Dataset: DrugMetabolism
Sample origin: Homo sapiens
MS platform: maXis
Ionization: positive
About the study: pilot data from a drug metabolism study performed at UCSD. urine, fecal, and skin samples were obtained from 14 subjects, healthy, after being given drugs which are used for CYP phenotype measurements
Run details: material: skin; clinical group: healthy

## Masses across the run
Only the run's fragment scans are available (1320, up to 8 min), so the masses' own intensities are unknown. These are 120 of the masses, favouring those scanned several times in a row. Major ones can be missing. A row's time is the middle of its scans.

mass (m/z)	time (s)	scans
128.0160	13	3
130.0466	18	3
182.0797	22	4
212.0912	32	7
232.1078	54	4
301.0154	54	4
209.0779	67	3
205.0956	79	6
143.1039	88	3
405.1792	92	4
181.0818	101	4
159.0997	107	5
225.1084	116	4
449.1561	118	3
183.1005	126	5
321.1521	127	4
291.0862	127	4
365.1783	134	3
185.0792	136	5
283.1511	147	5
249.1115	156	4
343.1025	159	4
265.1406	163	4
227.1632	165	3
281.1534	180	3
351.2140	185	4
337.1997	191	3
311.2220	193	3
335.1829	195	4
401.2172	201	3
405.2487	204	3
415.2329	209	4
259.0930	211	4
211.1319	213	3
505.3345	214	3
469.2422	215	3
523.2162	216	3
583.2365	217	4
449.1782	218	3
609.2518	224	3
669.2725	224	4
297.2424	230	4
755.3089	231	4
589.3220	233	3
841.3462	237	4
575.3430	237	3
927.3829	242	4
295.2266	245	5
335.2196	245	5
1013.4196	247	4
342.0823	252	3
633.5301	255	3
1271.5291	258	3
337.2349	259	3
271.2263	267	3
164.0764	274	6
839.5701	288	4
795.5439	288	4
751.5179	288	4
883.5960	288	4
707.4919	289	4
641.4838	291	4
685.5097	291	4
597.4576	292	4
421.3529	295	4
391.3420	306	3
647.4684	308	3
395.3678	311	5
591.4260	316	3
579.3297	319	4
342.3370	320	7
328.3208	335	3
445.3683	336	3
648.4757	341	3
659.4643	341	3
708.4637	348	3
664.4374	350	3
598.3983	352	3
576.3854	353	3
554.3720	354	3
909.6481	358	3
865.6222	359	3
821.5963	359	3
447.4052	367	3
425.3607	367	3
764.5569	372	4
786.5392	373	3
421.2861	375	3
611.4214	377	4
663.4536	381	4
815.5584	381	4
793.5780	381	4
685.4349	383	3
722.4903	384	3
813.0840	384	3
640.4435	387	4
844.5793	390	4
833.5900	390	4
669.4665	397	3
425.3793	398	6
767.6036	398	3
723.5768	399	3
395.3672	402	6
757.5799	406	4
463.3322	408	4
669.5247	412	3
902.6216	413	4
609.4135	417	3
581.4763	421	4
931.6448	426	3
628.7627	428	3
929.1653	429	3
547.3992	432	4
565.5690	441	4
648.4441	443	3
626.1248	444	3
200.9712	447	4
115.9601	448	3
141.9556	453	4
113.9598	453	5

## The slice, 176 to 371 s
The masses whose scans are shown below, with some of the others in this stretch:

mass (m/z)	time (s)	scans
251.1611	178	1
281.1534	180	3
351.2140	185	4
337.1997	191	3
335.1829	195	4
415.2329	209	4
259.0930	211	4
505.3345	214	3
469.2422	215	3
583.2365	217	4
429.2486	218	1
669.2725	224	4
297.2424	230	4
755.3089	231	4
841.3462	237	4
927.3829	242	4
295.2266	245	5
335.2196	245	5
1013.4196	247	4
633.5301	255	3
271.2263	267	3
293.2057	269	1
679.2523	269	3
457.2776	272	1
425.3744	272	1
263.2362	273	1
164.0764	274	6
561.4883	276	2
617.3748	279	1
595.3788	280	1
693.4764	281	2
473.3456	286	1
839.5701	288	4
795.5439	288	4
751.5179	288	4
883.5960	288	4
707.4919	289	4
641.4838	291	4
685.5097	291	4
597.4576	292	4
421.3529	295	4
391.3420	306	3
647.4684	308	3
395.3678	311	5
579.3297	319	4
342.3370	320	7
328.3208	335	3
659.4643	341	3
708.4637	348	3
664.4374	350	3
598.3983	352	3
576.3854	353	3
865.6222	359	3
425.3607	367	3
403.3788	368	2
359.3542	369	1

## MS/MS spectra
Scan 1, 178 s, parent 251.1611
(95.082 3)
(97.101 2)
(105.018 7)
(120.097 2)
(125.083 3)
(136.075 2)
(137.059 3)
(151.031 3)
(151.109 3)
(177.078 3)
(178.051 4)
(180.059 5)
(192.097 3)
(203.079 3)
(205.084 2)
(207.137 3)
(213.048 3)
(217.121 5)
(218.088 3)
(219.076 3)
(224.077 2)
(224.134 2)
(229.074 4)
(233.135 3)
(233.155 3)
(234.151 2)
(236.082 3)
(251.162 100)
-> Fragments with one fitting formula: 105.018 C3H5O4+, 97.101 C7H13+.

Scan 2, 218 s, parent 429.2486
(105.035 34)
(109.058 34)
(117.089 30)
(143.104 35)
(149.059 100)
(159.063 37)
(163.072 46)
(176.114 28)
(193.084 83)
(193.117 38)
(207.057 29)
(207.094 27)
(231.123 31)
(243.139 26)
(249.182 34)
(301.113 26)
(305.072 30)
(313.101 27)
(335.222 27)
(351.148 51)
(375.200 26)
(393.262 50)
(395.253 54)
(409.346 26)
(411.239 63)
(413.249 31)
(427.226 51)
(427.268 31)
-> Mass differences fit H2O to 411.239, C6H12O6 to 249.182.

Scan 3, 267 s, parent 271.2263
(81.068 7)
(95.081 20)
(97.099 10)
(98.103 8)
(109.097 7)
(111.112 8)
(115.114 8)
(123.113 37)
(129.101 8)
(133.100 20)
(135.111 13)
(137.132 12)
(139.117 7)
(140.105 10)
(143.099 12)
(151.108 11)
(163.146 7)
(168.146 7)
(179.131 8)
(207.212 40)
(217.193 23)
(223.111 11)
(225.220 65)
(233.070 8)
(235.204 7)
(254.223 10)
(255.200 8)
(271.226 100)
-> Mass differences fit 2 H2O to 235.204, CH2O2 to 225.220, 3 H2O to 217.193. Fragments with one fitting formula: 137.132 C10H17+.

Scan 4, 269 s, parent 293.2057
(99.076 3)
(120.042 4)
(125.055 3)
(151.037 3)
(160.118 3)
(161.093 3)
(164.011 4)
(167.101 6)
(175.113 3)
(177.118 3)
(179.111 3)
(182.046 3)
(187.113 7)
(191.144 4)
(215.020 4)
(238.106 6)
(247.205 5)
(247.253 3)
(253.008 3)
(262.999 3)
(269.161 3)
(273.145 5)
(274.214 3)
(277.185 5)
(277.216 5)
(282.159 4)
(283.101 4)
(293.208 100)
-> Best ion formula, uncertain: C16H30NaO3+. Another ion of the same compound would help confirm this.

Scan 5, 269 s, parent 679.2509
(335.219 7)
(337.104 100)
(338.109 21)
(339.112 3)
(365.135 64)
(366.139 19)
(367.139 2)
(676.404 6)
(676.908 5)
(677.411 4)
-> Best ion formula, uncertain: C38H40NaO10+. Another ion of the same compound would help confirm this. Estimated probability 0.52.

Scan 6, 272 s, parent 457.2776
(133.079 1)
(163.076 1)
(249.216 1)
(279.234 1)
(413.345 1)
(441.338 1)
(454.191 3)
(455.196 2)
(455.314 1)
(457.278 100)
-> Best ion formula, uncertain: C22H42NaO8+. Another ion of the same compound would help confirm this.

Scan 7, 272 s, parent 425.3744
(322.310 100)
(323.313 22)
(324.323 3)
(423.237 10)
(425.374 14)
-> [M+H]+ of C25H48N2O3; a weak lead is CCCCCCCCC=CCCCCCCCC(=O)NCCC[N+](C)(C)CC(=O)[O-] or something close to it. Estimated probability 0.69. Likely class: Carboxylic acids and derivatives.

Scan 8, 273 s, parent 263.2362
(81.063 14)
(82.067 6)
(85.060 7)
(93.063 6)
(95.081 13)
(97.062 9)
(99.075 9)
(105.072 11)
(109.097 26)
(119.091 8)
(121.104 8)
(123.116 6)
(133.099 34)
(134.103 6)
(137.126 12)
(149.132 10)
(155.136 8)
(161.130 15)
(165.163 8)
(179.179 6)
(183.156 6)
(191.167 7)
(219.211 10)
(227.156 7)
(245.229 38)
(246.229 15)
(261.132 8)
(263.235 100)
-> Assigned product ions: 219.211 C16H27+, 161.130 C12H17+, 133.099 C10H13+. Ion formula C18H31O+; adduct and structure open.

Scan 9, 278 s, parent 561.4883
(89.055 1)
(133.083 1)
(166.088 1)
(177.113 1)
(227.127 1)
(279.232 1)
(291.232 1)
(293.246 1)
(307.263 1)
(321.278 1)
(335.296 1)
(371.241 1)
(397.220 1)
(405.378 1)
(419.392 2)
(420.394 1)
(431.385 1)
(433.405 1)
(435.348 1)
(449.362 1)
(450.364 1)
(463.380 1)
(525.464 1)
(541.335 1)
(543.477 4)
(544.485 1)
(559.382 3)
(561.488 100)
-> Mass differences fit H2O to 543.477, 2 H2O to 525.464. Assigned ions: 543.477 C36H63O3+, 449.362 C28H49O4+. Best ion formula, uncertain: C36H65O4+. Estimated probability 0.83.

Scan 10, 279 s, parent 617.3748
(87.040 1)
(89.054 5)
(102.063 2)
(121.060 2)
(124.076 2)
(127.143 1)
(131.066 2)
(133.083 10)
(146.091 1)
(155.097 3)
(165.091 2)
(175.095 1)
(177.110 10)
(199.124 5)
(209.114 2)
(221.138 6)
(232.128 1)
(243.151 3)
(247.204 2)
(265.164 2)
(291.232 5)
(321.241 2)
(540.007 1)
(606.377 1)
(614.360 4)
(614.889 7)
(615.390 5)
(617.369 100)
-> Best ion formula, uncertain: C28H57O14+. A better scan would help confirm this.

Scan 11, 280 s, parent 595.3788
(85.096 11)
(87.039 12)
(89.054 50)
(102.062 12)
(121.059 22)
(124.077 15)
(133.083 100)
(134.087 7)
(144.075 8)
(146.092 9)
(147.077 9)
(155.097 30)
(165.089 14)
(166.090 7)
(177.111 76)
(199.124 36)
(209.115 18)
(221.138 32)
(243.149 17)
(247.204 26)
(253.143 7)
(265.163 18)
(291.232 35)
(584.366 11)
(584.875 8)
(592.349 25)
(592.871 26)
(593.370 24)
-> Best ion formula, uncertain: C31H56NaO9+. A better scan would help confirm this.

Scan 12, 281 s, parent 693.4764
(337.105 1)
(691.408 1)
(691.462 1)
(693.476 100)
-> Best ion formula, uncertain: C34H70NaO12+. A better scan would help confirm this.

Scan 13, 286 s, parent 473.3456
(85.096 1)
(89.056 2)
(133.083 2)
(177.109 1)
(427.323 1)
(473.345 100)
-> Best ion formula, uncertain: C26H49O7+. A better scan would help confirm this.

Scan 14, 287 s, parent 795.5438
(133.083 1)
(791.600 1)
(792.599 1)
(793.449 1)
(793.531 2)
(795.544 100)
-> Best ion formula, uncertain: C39H80NaO14+. Another ion of the same compound would help confirm this.

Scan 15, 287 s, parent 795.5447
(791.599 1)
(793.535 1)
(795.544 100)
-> Best ion formula, uncertain: C39H80NaO14+. Another ion of the same compound would help confirm this.

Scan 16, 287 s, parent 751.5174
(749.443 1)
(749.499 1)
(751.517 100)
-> Ion formula C37H76NaO13+; adduct and structure open. Another ion of the same compound would help confirm this.

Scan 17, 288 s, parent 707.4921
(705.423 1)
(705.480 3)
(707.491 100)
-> Ion formula C35H72NaO12+; adduct and structure open. Another ion of the same compound would help confirm this.

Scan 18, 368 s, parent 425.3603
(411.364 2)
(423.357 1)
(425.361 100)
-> Best ion formula, uncertain: C24H50NaO4+. Another ion of the same compound would help confirm this.

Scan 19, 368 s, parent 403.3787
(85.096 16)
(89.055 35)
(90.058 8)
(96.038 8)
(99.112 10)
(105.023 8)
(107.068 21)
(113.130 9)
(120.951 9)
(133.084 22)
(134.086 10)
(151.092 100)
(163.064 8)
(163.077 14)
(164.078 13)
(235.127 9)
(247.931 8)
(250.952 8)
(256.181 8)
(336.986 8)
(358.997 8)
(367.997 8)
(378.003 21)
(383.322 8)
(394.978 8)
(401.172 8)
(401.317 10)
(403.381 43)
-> C24H51O4+; most likely C24H50O4 as [M+H]+. No structure assigned. Much of the strong signal is not assigned to this ion.

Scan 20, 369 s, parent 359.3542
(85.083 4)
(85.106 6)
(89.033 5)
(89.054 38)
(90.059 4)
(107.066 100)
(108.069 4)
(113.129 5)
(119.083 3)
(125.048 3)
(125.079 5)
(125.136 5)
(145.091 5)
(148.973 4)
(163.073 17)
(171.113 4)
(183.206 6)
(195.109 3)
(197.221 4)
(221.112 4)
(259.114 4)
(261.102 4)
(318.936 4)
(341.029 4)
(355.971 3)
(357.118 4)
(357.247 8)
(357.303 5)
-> Best ion formula, uncertain: C22H47O3+. A better scan would help confirm this. Much of the strong signal is not assigned to this ion.

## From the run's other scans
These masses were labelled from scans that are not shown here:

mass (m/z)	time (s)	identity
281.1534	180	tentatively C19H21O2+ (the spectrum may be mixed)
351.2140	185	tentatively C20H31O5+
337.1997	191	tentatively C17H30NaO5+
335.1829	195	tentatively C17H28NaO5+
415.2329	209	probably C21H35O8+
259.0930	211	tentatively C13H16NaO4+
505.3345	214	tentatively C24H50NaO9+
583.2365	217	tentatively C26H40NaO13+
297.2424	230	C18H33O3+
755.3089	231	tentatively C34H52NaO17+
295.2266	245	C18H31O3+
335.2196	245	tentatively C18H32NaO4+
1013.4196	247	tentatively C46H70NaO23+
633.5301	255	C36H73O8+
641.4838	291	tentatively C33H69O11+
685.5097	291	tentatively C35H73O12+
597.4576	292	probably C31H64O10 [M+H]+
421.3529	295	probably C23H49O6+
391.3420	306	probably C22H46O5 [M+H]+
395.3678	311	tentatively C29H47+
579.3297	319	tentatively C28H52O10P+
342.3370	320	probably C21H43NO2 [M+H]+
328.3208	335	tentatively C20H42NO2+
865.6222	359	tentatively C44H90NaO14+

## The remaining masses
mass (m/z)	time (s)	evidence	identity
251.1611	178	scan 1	no label
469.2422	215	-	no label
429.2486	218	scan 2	no label
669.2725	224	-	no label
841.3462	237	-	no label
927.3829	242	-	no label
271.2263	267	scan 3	no label
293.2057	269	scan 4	tentatively C16H30NaO3+
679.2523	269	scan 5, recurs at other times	tentatively C38H40NaO10+ (perhaps background, or a peak's tail)
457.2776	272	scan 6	tentatively C22H42NaO8+
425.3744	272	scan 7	tentatively CCCCCCCCC=CCCCCCCCC(=O)NCCC[N+](C)(C)CC(=O)[O-] or an isomer, C25H48N2O3 [M+H]+, usually a lab contaminant
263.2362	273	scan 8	probably C18H31O+
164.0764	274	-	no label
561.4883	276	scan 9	tentatively C36H65O4+
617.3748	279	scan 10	tentatively C28H57O14+
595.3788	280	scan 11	tentatively C31H56NaO9+
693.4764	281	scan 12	tentatively C34H70NaO12+
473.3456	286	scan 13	tentatively C26H49O7+
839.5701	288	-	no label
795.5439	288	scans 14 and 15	tentatively C39H80NaO14+
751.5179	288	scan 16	probably C37H76NaO13+
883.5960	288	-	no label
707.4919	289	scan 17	probably C35H72NaO12+
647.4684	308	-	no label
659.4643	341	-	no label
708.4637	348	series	likely an ethoxylated polymer, one of a series 44.026 Da apart in neutral mass
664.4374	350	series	likely an ethoxylated polymer, one of a series 44.026 Da apart in neutral mass
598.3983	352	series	likely an ethoxylated polymer, one of a series 44.026 Da apart in neutral mass
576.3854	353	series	likely an ethoxylated polymer, one of a series 44.026 Da apart in neutral mass
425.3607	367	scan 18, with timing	probably [M+Na]+ of the molecule that gives 403.3788 (C24H50O4), in a PEG-type series, so probably a contaminant
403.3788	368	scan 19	probably C24H50O4 [M+H]+ (the spectrum may be mixed), in a PEG-type series, so probably a contaminant
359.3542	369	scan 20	tentatively C22H47O3+ (the spectrum may be mixed), in a PEG-type series, so probably a contaminant

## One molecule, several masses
- At 368 s, 2 masses probably come from one molecule, C24H50O4, in a PEG-type series, so probably a contaminant: 403.3788 [M+H]+ and 425.3607 [M+Na]+.